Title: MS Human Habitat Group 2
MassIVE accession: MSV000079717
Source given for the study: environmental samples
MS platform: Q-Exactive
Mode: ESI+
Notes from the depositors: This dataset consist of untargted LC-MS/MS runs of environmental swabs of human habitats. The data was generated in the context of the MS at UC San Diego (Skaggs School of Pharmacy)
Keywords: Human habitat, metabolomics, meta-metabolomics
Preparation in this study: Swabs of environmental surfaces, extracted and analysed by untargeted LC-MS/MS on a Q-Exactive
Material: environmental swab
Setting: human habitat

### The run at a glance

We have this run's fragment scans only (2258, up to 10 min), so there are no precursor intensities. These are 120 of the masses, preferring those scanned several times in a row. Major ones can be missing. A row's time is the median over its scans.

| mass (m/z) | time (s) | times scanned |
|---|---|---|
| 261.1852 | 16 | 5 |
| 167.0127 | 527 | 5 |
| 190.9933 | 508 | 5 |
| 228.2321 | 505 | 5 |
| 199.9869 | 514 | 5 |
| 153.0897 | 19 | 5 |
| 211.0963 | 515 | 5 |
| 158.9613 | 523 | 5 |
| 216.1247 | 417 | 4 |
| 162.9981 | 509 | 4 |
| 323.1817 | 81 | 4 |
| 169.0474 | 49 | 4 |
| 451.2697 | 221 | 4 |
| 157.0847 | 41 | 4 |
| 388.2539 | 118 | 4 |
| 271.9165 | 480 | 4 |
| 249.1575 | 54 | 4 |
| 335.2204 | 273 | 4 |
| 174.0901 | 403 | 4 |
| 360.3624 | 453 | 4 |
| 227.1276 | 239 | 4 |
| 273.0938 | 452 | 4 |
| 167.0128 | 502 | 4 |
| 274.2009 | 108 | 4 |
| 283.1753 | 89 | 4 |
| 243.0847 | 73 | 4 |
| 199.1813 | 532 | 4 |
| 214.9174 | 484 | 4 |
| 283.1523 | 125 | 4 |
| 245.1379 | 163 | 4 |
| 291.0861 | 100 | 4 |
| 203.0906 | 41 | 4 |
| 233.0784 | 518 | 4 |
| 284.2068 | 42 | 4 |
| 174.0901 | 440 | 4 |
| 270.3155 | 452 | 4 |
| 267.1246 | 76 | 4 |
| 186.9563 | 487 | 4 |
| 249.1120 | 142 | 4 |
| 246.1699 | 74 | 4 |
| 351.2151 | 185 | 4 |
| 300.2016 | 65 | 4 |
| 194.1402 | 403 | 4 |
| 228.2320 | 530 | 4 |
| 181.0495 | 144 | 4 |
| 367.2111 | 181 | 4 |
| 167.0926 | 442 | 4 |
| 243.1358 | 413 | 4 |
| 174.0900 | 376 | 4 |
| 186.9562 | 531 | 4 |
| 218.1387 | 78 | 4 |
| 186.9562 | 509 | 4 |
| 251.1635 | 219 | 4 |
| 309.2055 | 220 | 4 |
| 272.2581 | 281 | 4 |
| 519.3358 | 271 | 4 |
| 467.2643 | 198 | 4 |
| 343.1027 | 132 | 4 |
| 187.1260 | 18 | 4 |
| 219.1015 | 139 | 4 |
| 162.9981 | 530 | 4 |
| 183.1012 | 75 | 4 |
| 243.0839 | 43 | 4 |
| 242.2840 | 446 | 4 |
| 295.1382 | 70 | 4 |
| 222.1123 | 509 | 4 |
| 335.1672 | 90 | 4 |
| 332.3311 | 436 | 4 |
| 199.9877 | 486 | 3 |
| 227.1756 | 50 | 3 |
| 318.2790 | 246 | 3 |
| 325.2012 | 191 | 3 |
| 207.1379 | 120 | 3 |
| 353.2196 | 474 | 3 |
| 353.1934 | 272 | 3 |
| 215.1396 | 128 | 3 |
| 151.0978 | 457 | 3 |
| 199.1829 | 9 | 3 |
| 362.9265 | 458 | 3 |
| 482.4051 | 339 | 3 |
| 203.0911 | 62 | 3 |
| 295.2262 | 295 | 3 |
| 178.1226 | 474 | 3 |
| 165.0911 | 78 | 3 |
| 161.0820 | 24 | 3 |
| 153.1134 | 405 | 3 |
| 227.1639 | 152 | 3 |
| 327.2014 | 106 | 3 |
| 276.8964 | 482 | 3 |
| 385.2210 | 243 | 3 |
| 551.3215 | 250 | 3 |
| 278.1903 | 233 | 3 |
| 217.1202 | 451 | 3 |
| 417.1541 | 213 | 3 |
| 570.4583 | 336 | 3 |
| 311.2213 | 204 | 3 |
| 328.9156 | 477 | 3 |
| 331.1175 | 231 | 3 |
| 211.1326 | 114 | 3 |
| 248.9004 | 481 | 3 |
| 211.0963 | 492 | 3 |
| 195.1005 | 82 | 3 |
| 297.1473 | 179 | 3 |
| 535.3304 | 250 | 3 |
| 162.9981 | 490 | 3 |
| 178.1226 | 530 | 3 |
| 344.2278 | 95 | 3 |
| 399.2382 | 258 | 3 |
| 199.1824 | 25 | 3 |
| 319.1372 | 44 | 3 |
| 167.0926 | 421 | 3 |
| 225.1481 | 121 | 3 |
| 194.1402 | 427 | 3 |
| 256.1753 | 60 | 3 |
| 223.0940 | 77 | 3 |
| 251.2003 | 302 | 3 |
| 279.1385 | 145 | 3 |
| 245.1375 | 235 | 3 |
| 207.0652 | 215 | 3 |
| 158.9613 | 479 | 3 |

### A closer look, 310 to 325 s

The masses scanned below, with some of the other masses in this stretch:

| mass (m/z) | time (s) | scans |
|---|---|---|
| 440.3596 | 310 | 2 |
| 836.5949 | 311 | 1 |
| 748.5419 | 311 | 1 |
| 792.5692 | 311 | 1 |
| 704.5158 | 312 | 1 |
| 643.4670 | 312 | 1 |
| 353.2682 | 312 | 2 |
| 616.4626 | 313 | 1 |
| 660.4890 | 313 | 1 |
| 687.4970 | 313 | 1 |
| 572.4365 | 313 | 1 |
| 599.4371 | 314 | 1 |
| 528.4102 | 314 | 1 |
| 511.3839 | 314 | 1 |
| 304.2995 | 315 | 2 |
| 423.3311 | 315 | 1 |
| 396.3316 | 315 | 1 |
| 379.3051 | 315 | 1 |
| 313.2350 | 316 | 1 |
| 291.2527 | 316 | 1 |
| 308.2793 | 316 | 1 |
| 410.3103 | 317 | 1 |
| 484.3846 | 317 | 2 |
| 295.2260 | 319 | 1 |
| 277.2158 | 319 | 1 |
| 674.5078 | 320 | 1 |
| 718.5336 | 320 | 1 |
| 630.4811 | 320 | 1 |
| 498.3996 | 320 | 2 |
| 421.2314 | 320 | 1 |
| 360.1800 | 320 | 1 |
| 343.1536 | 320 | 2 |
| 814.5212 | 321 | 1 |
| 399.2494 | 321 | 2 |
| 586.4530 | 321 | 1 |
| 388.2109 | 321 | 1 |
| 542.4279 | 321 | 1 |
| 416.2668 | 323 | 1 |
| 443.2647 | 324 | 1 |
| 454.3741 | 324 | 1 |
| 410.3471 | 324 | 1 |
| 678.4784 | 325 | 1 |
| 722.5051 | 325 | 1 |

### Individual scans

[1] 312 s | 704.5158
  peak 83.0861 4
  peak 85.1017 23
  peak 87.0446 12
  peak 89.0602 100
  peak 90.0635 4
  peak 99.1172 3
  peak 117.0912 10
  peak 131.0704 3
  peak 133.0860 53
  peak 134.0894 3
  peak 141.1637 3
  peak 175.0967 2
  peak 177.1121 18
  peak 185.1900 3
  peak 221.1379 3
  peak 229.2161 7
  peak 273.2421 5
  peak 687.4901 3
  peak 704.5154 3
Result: [M+NH4]+ of C34H70O13; a weak lead is CCCCCCCCCCOCCOCCOCCOCCOCCOCCOCCOCCOCCOCCOCCOCCO or something close to it. (p = 0.54). Likely class: Organooxygen compounds.
Assigned peaks: 704.5154 precursor | 273.2421 C16H33O3+ | 229.2161 C14H29O2+ | 177.1121 C8H17O4+ | 133.0860 C6H13O3+ | 117.0912 C6H13O2+ | 89.0602 C4H9O2+ | 87.0446 C4H7O2+ | 85.1017 C6H13+

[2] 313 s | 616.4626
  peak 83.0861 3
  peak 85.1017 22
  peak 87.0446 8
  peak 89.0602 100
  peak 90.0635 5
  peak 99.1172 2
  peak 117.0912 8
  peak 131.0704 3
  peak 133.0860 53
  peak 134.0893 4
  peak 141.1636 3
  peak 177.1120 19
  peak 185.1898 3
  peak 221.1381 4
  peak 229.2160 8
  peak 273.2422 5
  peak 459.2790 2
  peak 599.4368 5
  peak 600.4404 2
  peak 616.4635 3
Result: [M+NH4]+ of C30H62O11; a weak lead is CCCCCCCCCCOCCOCCOCCOCCOCCOCCOCCOCCOCCOCCO or something close to it. (p = 0.52).
Assigned peaks: 616.4635 precursor | 599.4368 C30H63O11+ (loss of NH3) | 273.2422 C16H33O3+ | 229.2160 C14H29O2+ | 177.1120 C8H17O4+ | 133.0860 C6H13O3+ | 117.0912 C6H13O2+ | 89.0602 C4H9O2+ | 87.0446 C4H7O2+ | 85.1017 C6H13+
Structure candidates for C30H62O11 [M+NH4]+, most likely first: 46% CCCCCCCCCCOCCOCCOCCOCCOCCOCCOCCOCCOCCOCCO | 54% none of these

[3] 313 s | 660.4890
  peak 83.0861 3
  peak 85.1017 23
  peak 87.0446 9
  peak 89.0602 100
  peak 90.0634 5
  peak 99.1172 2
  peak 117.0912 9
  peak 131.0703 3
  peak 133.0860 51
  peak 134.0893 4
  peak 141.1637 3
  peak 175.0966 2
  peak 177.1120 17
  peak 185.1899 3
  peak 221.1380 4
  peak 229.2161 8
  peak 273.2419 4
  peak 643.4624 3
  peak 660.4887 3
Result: [M+NH4]+ of C32H66O12; a weak lead is CCCCCCCCCCOCCOCCOCCOCCOCCOCCOCCOCCOCCOCCOCCO or something close to it. (p = 0.59). Likely class: Organooxygen compounds.
Assigned peaks: 660.4887 precursor | 273.2419 C16H33O3+ | 229.2161 C14H29O2+ | 177.1120 C8H17O4+ | 133.0860 C6H13O3+ | 117.0912 C6H13O2+ | 89.0602 C4H9O2+ | 87.0446 C4H7O2+ | 85.1017 C6H13+

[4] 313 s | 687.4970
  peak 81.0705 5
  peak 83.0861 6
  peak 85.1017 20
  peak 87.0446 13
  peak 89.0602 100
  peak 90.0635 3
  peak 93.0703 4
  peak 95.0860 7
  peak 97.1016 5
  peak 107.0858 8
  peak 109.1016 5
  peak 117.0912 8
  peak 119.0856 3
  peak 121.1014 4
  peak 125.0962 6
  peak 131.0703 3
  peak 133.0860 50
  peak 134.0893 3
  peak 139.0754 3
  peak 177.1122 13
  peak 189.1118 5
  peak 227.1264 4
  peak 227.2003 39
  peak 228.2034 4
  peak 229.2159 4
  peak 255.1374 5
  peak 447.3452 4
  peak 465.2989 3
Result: Ion formula probably C34H67N6O8+. The call may need more than this one scan. (p = 0.68).
Assigned peaks: 255.1374 C17H19O2+ | 227.2003 C14H27O2+ | 227.1264 C8H15N6O2+ | 189.1118 C9H17O4+ | 117.0912 C6H13O2+ | 109.1016 C8H13+ | 107.0858 C8H11+ | 97.1016 C7H13+ | 95.0860 C7H11+ | 87.0446 C4H7O2+ | 85.1017 C6H13+ | 83.0861 C6H11+ | 81.0705 C6H9+

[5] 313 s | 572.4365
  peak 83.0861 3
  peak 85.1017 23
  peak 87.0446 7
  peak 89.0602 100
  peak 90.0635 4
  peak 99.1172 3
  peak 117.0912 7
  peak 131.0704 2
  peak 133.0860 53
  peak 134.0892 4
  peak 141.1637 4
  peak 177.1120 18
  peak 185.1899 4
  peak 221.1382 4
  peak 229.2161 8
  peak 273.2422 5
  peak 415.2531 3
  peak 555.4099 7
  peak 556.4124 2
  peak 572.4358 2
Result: [M+NH4]+ of C28H58O10; a weak lead is CCCCCCCCCCOCCOCCOCCOCCOCCOCCOCCOCCOCCO or something close to it. (p = 0.52). Likely class: Organooxygen compounds.
Assigned peaks: 572.4358 precursor | 555.4099 C28H59O10+ (loss of NH3) | 273.2422 C16H33O3+ | 229.2161 C14H29O2+ | 177.1120 C8H17O4+ | 133.0860 C6H13O3+ | 117.0912 C6H13O2+ | 89.0602 C4H9O2+ | 87.0446 C4H7O2+ | 85.1017 C6H13+
Structure candidates for C28H58O10 [M+NH4]+, most likely first: 46% CCCCCCCCCCOCCOCCOCCOCCOCCOCCOCCOCCOCCO | 4% CC(C)CCCCCCCOCCOCCOCCOCCOCCOCCOCCOCCOCCO | 50% none of these

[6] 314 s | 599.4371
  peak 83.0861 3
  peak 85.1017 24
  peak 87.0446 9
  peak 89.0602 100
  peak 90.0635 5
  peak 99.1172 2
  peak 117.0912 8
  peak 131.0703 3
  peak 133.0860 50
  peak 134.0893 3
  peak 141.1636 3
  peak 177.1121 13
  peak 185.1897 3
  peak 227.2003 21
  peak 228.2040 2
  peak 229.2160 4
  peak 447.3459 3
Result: Elutes with scan 2, and the two masses fit one molecule, C30H62O11, as [M+NH4]+ there and [M+H]+ here. [M+H]+ of C30H62O11; a weak lead is CCCCCCCCCCOCCOCCOCCOCCOCCOCCOCCOCCOCCOCCO or something close to it. (p = 0.53). Likely class: Organooxygen compounds. A better scan would help confirm this.
Assigned peaks: 227.2003 C14H27O2+ | 177.1121 C8H17O4+ | 133.0860 C6H13O3+ | 117.0912 C6H13O2+ | 89.0602 C4H9O2+ | 87.0446 C4H7O2+ | 85.1017 C6H13+

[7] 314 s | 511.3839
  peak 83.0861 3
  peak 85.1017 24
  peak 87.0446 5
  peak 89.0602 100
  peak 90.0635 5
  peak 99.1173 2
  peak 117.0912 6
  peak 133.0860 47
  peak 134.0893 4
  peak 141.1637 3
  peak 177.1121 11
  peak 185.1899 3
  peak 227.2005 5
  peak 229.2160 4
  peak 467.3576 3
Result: Ion formula probably C26H55O9+. (p = 0.64).
Assigned peaks: 229.2160 C14H29O2+ | 227.2005 C14H27O2+ | 177.1121 C8H17O4+ | 133.0860 C6H13O3+ | 117.0912 C6H13O2+ | 89.0602 C4H9O2+ | 87.0446 C4H7O2+ | 85.1017 C6H13+
Structure candidates for C26H54O9 [M+H]+, most likely first: 32% CCCCCCCCCCOCCOCCOCCOCCOCCOCCOCCOCCO | 3% CC(C)CCCCCCCOCCOCCOCCOCCOCCOCCOCCOCCO | 65% none of these

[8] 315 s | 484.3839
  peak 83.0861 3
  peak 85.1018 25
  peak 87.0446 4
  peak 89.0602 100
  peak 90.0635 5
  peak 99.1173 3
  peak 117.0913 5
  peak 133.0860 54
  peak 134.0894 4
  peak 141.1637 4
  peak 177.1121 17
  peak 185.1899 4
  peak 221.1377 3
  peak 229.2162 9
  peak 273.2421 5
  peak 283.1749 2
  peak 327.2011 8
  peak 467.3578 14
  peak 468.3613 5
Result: [M+NH4]+ of C24H50O8; a weak lead is CCCCCCCCCCOCCOCCOCCOCCOCCOCCOCCO or something close to it. (p = 0.53).
Assigned peaks: 467.3578 C24H51O8+ (loss of NH3) | 327.2011 C14H31O8+ (loss of C10H23N) | 229.2162 C14H29O2+ | 185.1899 C12H25O+ | 177.1121 C8H17O4+ | 141.1637 C10H21+ | 133.0860 C6H13O3+ | 117.0913 C6H13O2+ | 89.0602 C4H9O2+ | 85.1018 C6H13+
Structure candidates for C24H50O8 [M+NH4]+, most likely first: 40% CCCCCCCCCCOCCOCCOCCOCCOCCOCCOCCO | 60% none of these

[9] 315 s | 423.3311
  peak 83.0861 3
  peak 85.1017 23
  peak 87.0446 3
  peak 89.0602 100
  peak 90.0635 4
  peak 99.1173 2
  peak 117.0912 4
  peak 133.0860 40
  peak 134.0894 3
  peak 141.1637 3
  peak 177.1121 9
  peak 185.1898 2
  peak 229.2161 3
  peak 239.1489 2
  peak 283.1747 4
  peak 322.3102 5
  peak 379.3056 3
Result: [M+H]+ of C22H46O7; a weak lead is CCCCCCCCCCOCCOCCOCCOCCOCCOCCO or something close to it. (p = 0.63).
Assigned peaks: 177.1121 C8H17O4+ | 133.0860 C6H13O3+ | 89.0602 C4H9O2+ | 85.1017 C6H13+

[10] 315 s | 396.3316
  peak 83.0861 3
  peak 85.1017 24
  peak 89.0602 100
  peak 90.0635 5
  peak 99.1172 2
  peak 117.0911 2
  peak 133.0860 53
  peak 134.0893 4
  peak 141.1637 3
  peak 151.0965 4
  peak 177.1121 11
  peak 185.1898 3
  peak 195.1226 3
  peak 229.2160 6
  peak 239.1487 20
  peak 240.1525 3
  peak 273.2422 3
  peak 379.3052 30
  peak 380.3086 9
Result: [M+NH4]+ of C20H42O6; a weak lead is 2-[2-[2-[2-(2-decoxyethoxy)ethoxy]ethoxy]ethoxy]ethanol, CCCCCCCCCCOCCOCCOCCOCCOCCO or something close to it. (p = 0.52). Likely class: Organooxygen compounds.
Assigned peaks: 379.3052 C20H43O6+ (loss of NH3) | 239.1487 C10H23O6+ (loss of C10H23N) | 177.1121 C8H17O4+ | 133.0860 C6H13O3+ | 89.0602 C4H9O2+ | 85.1017 C6H13+
Structure candidates for C20H42O6 [M+NH4]+, most likely first: 40% 2-[2-[2-[2-(2-decoxyethoxy)ethoxy]ethoxy]ethoxy]ethanol, CCCCCCCCCCOCCOCCOCCOCCOCCO | 6% CCCCC(C)CCCCOCCOCCOCCOCCOCCO | 5% CCCCCCC(C)CCOCCOCCOCCOCCOCCO | 4% CC(C)CCCCCCCOCCOCCOCCOCCOCCO | 4% CCCCCC(C)CCCOCCOCCOCCOCCOCCO | 41% none of these

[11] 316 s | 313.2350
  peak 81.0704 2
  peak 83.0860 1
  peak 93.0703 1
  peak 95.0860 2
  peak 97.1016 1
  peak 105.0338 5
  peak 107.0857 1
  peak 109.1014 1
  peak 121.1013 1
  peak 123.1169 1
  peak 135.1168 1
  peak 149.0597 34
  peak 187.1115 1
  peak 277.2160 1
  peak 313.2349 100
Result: Small ions: 95.0860 C7H11+, 81.0704 C6H9+. Ranked ion formulas (unconfirmed): C16H34NaO4+, score 0.09. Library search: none.

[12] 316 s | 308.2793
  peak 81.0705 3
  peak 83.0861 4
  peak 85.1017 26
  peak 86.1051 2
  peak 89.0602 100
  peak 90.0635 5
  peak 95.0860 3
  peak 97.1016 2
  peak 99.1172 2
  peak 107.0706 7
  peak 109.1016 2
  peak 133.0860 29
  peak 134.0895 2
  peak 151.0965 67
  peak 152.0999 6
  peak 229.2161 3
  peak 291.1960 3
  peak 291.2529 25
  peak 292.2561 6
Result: [M+NH4]+ of C16H34O4; a weak lead is 2-[2-(2-decoxyethoxy)ethoxy]ethanol, CCCCCCCCCCOCCOCCOCCO or something close to it. (p = 0.56). Likely class: Organooxygen compounds.
Assigned peaks: 291.2529 C16H35O4+ (loss of NH3) | 151.0965 C6H15O4+ (loss of C10H23N) | 107.0706 C4H11O3+ | 85.1017 C6H13+

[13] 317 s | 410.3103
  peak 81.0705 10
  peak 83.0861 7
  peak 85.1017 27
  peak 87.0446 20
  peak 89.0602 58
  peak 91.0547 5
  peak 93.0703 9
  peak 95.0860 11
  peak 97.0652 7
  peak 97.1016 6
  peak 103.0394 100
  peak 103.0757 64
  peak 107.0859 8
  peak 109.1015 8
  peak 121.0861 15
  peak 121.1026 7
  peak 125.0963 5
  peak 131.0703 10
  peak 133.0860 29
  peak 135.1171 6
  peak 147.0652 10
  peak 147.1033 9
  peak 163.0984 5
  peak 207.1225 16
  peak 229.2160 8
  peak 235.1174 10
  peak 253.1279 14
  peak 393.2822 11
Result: [M+NH4]+ of C20H40O7; a weak lead is 2-[2-[2-[2-(2-decoxyethoxy)ethoxy]ethoxy]ethoxy]acetic acid, CCCCCCCCCCOCCOCCOCCOCCOCC(=O)O or something close to it. (p = 0.60). Likely class: Carboxylic acids and derivatives.
Assigned peaks: 253.1279 C10H21O7+ (loss of C10H23N) | 229.2160 C14H29O2+ (loss of C6H15NO5) | 207.1225 C9H19O5+ | 147.0652 C6H11O4+ | 135.1171 C10H15+ | 133.0860 C6H13O3+ | 131.0703 C6H11O3+ | 121.0861 C5H13O3+ | 109.1015 C8H13+ | 107.0859 C8H11+ | 103.0757 C5H11O2+ | 103.0394 C4H7O3+ | 97.1016 C7H13+ | 97.0652 C6H9O+ | 95.0860 C7H11+ | 93.0703 C7H9+ | 91.0547 C7H7+ | 89.0602 C4H9O2+ | 87.0446 C4H7O2+ | 85.1017 C6H13+ | 83.0861 C6H11+ | 81.0705 C6H9+

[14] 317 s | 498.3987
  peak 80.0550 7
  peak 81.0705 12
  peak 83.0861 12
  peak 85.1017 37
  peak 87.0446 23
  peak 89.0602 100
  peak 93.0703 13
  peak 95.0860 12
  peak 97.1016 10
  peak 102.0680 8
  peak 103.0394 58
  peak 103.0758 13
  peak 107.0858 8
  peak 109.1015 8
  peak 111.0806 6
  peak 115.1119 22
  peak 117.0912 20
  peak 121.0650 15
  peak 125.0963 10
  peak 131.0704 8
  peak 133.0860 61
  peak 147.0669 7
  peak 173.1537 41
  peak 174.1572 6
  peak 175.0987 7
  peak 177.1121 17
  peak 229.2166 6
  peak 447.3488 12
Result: Likely formula C25H52O8 ([M+NH4]+, ion C25H56NO8+). (p = 0.80). Likely class: Organooxygen compounds. A better scan would help confirm this.
Assigned peaks: 229.2166 C14H29O2+ | 177.1121 C8H17O4+ | 173.1537 C10H21O2+ | 133.0860 C6H13O3+ | 131.0704 C6H11O3+ | 121.0650 C8H9O+ | 117.0912 C6H13O2+ | 115.1119 C7H15O+ | 111.0806 C7H11O+ | 109.1015 C8H13+ | 107.0858 C8H11+ | 103.0758 C5H11O2+ | 103.0394 C4H7O3+ | 97.1016 C7H13+ | 95.0860 C7H11+ | 93.0703 C7H9+ | 89.0602 C4H9O2+ | 87.0446 C4H7O2+ | 85.1017 C6H13+ | 83.0861 C6H11+ | 81.0705 C6H9+

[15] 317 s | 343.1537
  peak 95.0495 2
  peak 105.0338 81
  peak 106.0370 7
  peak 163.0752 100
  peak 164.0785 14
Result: [M+H]+ of C20H22O5; best candidate, uncertain: Di(propylene glycol) dibenzoate, CC(COCC(C)OC(=O)c1ccccc1)OC(=O)c1ccccc1. (p = 0.61). Likely class: Benzene and substituted derivatives.
Assigned peaks: 163.0752 C10H11O2+ (loss of C10H12O3) | 105.0338 C7H5O+
Structure candidates for C20H22O5 [M+H]+, most likely first: 61% Di(propylene glycol) dibenzoate, CC(COCC(C)OC(=O)c1ccccc1)OC(=O)c1ccccc1 | 11% 2-(2-benzoyloxypropoxy)propyl benzoate, CC(COC(=O)c1ccccc1)OCC(C)OC(=O)c1ccccc1 | 10% 3-(3-benzoyloxypropoxy)propyl benzoate, O=C(OCCCOCCCOC(=O)c1ccccc1)c1ccccc1 | 9% 2-(1-benzoyloxypropan-2-yloxy)propyl benzoate, CC(COC(=O)c1ccccc1)OC(C)COC(=O)c1ccccc1 | 9% none of these

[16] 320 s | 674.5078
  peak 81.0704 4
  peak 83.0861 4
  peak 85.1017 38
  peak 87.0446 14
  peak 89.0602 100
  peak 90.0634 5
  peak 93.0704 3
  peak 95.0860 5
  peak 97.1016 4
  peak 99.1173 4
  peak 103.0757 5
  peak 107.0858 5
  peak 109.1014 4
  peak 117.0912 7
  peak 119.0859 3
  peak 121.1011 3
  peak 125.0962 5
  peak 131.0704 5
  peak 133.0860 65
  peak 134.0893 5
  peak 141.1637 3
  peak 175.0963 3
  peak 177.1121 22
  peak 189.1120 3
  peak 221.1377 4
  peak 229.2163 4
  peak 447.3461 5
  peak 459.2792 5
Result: Likely formula C33H68O12 ([M+NH4]+, ion C33H72NO12+). A better scan would help confirm this. (p = 0.80).
Assigned peaks: 459.2792 C20H43O11+ | 177.1121 C8H17O4+ | 133.0860 C6H13O3+ | 131.0704 C6H11O3+ | 117.0912 C6H13O2+ | 109.1014 C8H13+ | 107.0858 C8H11+ | 103.0757 C5H11O2+ | 95.0860 C7H11+ | 89.0602 C4H9O2+ | 87.0446 C4H7O2+ | 85.1017 C6H13+ | 83.0861 C6H11+ | 81.0704 C6H9+
Structure candidates for C33H68O12 [M+NH4]+, most likely first: 43% CCCCCCCCCCCOCCOCCOCCOCCOCCOCCOCCOCCOCCOCCOCCO | 57% none of these

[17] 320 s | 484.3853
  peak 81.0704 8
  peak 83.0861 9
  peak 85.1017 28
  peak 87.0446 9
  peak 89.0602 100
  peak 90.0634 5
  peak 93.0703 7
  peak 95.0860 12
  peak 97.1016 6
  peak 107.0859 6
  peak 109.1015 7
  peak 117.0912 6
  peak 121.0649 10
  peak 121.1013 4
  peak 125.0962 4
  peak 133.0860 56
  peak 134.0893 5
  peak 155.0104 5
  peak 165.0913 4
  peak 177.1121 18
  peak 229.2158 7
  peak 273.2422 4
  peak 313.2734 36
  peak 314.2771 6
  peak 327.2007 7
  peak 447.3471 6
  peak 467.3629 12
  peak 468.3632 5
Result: [M+NH4]+ of C24H50O8; a weak lead is CCCCCCCCCCOCCOCCOCCOCCOCCOCCOCCO or something close to it. (p = 0.52). Likely class: Organooxygen compounds.
Assigned peaks: 327.2007 C14H31O8+ (loss of C10H23N) | 229.2158 C14H29O2+ | 177.1121 C8H17O4+ | 165.0913 C10H13O2+ | 133.0860 C6H13O3+ | 121.1013 C9H13+ | 121.0649 C8H9O+ | 117.0912 C6H13O2+ | 109.1015 C8H13+ | 107.0859 C8H11+ | 97.1016 C7H13+ | 95.0860 C7H11+ | 93.0703 C7H9+ | 89.0602 C4H9O2+ | 87.0446 C4H7O2+ | 85.1017 C6H13+ | 83.0861 C6H11+ | 81.0704 C6H9+
Structure candidates for C24H50O8 [M+NH4]+, most likely first: 41% CCCCCCCCCCOCCOCCOCCOCCOCCOCCOCCO | 59% none of these

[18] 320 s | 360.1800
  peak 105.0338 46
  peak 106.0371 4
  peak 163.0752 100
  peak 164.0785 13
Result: Appears at about the same time as scan 15, and the two masses fit one molecule, C20H22O5, as [M+H]+ there and [M+NH4]+ here. [M+NH4]+ of C20H22O5; best candidate, uncertain: Di(propylene glycol) dibenzoate, CC(COCC(C)OC(=O)c1ccccc1)OC(=O)c1ccccc1. (p = 0.63). Likely class: Benzene and substituted derivatives.
Assigned peaks: 163.0752 C10H11O2+ (loss of C10H15NO3) | 105.0338 C7H5O+
Structure candidates for C20H22O5 [M+NH4]+, most likely first: 63% Di(propylene glycol) dibenzoate, CC(COCC(C)OC(=O)c1ccccc1)OC(=O)c1ccccc1 | 14% 2-(2-benzoyloxypropoxy)propyl benzoate, CC(COC(=O)c1ccccc1)OCC(C)OC(=O)c1ccccc1 | 6% 2-(1-benzoyloxypropan-2-yloxy)propyl benzoate, CC(COC(=O)c1ccccc1)OC(C)COC(=O)c1ccccc1 | 4% 3-(3-benzoyloxypropoxy)propyl benzoate, O=C(OCCCOCCCOC(=O)c1ccccc1)c1ccccc1 | 13% none of these

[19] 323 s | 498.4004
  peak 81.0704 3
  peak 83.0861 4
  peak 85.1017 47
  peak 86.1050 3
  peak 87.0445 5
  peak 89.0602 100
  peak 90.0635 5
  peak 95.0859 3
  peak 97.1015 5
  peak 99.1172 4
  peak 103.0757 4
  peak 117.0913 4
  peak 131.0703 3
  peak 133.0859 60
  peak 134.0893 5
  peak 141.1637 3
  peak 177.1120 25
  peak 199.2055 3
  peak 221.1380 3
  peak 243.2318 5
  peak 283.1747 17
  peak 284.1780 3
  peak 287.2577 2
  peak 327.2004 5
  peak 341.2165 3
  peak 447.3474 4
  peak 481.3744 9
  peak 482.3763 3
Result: [M+NH4]+ of C25H52O8; a weak lead is CCCCCCCCCCCOCCOCCOCCOCCOCCOCCOCCO or something close to it. (p = 0.55).
Assigned peaks: 481.3744 C25H53O8+ (loss of NH3) | 327.2004 C14H31O8+ (loss of C11H25N) | 283.1747 C12H27O7+ | 243.2318 C15H31O2+ | 177.1120 C8H17O4+ | 133.0859 C6H13O3+ | 99.1172 C7H15+ | 97.1015 C7H13+ | 89.0602 C4H9O2+ | 87.0445 C4H7O2+ | 85.1017 C6H13+

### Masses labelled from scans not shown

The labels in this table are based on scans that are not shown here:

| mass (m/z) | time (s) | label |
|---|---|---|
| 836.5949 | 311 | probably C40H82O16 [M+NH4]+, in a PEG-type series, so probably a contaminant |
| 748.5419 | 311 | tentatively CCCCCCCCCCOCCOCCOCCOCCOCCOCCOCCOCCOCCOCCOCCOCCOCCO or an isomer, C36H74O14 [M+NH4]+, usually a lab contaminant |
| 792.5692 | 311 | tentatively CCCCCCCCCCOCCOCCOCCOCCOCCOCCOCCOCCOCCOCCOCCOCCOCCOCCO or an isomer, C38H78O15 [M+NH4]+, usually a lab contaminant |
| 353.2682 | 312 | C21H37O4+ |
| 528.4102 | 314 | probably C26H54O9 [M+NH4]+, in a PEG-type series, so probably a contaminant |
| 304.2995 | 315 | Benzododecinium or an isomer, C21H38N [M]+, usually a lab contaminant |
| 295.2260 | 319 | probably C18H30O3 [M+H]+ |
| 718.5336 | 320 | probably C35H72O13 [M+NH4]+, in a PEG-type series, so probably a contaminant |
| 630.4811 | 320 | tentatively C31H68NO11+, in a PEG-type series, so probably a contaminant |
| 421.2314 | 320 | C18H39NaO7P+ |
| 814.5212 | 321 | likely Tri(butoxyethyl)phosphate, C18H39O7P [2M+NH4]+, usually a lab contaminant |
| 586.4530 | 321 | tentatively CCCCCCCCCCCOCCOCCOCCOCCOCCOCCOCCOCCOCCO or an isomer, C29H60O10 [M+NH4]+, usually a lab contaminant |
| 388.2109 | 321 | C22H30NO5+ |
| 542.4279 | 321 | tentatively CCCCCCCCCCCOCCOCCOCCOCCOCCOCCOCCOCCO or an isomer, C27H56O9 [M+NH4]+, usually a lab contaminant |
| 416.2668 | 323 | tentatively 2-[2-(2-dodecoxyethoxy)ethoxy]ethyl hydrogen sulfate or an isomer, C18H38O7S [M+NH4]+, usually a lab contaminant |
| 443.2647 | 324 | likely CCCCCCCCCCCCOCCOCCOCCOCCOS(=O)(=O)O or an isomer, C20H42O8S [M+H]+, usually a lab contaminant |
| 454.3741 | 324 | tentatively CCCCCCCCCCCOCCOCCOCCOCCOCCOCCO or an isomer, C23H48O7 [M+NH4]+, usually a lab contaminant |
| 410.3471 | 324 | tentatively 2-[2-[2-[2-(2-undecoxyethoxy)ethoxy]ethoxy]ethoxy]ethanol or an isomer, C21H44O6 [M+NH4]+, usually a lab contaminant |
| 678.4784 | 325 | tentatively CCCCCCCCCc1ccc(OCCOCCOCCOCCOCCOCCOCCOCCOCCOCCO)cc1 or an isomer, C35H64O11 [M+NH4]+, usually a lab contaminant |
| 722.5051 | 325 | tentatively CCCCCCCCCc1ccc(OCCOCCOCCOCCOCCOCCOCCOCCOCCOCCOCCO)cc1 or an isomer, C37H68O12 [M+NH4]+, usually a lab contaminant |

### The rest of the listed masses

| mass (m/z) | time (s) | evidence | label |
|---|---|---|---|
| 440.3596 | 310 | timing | probably [M+NH4]+ of the molecule that gives 423.3311 (tentatively CCCCCCCCCCOCCOCCOCCOCCOCCOCCO or an isomer), usually a lab contaminant |
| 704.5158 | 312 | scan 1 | tentatively CCCCCCCCCCOCCOCCOCCOCCOCCOCCOCCOCCOCCOCCOCCOCCO or an isomer, C34H70O13 [M+NH4]+, usually a lab contaminant |
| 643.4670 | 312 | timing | probably [M+H]+ of the molecule that gives 660.4890 (tentatively CCCCCCCCCCOCCOCCOCCOCCOCCOCCOCCOCCOCCOCCOCCO or an isomer), usually a lab contaminant |
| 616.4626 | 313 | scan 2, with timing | probably [M+NH4]+ of the molecule that gives 599.4371 (tentatively CCCCCCCCCCOCCOCCOCCOCCOCCOCCOCCOCCOCCOCCO or an isomer), usually a lab contaminant |
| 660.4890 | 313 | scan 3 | tentatively CCCCCCCCCCOCCOCCOCCOCCOCCOCCOCCOCCOCCOCCOCCO or an isomer, C32H66O12 [M+NH4]+, usually a lab contaminant |
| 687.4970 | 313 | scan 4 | tentatively C34H67N6O8+ |
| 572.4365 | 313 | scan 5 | tentatively CCCCCCCCCCOCCOCCOCCOCCOCCOCCOCCOCCOCCO or an isomer, C28H58O10 [M+NH4]+, usually a lab contaminant |
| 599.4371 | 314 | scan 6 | tentatively CCCCCCCCCCOCCOCCOCCOCCOCCOCCOCCOCCOCCOCCO or an isomer, C30H62O11 [M+H]+, usually a lab contaminant |
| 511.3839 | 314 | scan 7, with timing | probably [M+H]+ of the molecule that gives 528.4102 (C26H54O9), in a PEG-type series, so probably a contaminant |
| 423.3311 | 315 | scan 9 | tentatively CCCCCCCCCCOCCOCCOCCOCCOCCOCCO or an isomer, C22H46O7 [M+H]+, usually a lab contaminant |
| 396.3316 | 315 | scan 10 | tentatively 2-[2-[2-[2-(2-decoxyethoxy)ethoxy]ethoxy]ethoxy]ethanol or an isomer, C20H42O6 [M+NH4]+, usually a lab contaminant |
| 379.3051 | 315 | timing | probably [M+H]+ of the molecule that gives 396.3316 (C20H42O6), usually a lab contaminant |
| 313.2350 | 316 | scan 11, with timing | probably [M+Na]+ of the molecule that gives 308.2793 (tentatively 2-[2-(2-decoxyethoxy)ethoxy]ethanol or an isomer), usually a lab contaminant |
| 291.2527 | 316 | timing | probably [M+H]+ of the molecule that gives 308.2793 (tentatively 2-[2-(2-decoxyethoxy)ethoxy]ethanol or an isomer), usually a lab contaminant |
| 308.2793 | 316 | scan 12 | tentatively 2-[2-(2-decoxyethoxy)ethoxy]ethanol or an isomer, C16H34O4 [M+NH4]+, usually a lab contaminant |
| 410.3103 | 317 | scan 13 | tentatively 2-[2-[2-[2-(2-decoxyethoxy)ethoxy]ethoxy]ethoxy]acetic acid or an isomer, C20H40O7 [M+NH4]+, usually a lab contaminant |
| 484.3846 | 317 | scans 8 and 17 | tentatively CCCCCCCCCCOCCOCCOCCOCCOCCOCCOCCO or an isomer, C24H50O8 [M+NH4]+, usually a lab contaminant |
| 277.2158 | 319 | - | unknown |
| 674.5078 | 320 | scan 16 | probably C33H68O12 [M+NH4]+, in a PEG-type series, so probably a contaminant |
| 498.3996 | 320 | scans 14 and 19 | tentatively CCCCCCCCCCCOCCOCCOCCOCCOCCOCCOCCO or an isomer, C25H52O8 [M+NH4]+, usually a lab contaminant |
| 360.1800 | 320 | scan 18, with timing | probably [M+NH4]+ of the molecule that gives 343.1536 (tentatively Di(propylene glycol) dibenzoate), usually a lab contaminant |
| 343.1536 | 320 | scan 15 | tentatively Di(propylene glycol) dibenzoate, C20H22O5 [M+H]+, usually a lab contaminant |
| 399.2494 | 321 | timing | probably [M+H]+ of the molecule that gives 814.5212 (likely Tri(butoxyethyl)phosphate), usually a lab contaminant |

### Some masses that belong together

- At 313 s, 2 masses probably come from one molecule, tentatively CCCCCCCCCCOCCOCCOCCOCCOCCOCCOCCOCCOCCOCCOCCO or an isomer (C32H66O12), usually a lab contaminant: 660.4890 [M+NH4]+ and 643.4670 [M+H]+.
- At 314 s, 2 masses probably come from one molecule, tentatively CCCCCCCCCCOCCOCCOCCOCCOCCOCCOCCOCCOCCOCCO or an isomer (C30H62O11), usually a lab contaminant: 599.4371 [M+H]+ and 616.4626 [M+NH4]+.
- At 314 s, 2 masses probably come from one molecule, C26H54O9, in a PEG-type series, so probably a contaminant: 528.4102 [M+NH4]+ and 511.3839 [M+H]+.
- At 315 s, 2 masses probably come from one molecule, tentatively CCCCCCCCCCOCCOCCOCCOCCOCCOCCO or an isomer (C22H46O7), usually a lab contaminant: 423.3311 [M+H]+ and 440.3596 [M+NH4]+.
- At 315 s, 2 masses probably come from one molecule, tentatively 2-[2-[2-[2-(2-decoxyethoxy)ethoxy]ethoxy]ethoxy]ethanol or an isomer (C20H42O6), usually a lab contaminant: 396.3316 [M+NH4]+ and 379.3051 [M+H]+.
- At 316 s, 3 masses probably come from one molecule, tentatively 2-[2-(2-decoxyethoxy)ethoxy]ethanol or an isomer (C16H34O4), usually a lab contaminant: 308.2793 [M+NH4]+, 291.2527 [M+H]+ and 313.2350 [M+Na]+.
- At 320 s, 2 masses probably come from one molecule, tentatively Di(propylene glycol) dibenzoate (C20H22O5), usually a lab contaminant: 343.1536 [M+H]+ and 360.1800 [M+NH4]+.
- At 321 s, 2 masses probably come from one molecule, likely Tri(butoxyethyl)phosphate (C18H39O7P), usually a lab contaminant: 814.5212 [2M+NH4]+ and 399.2494 [M+H]+.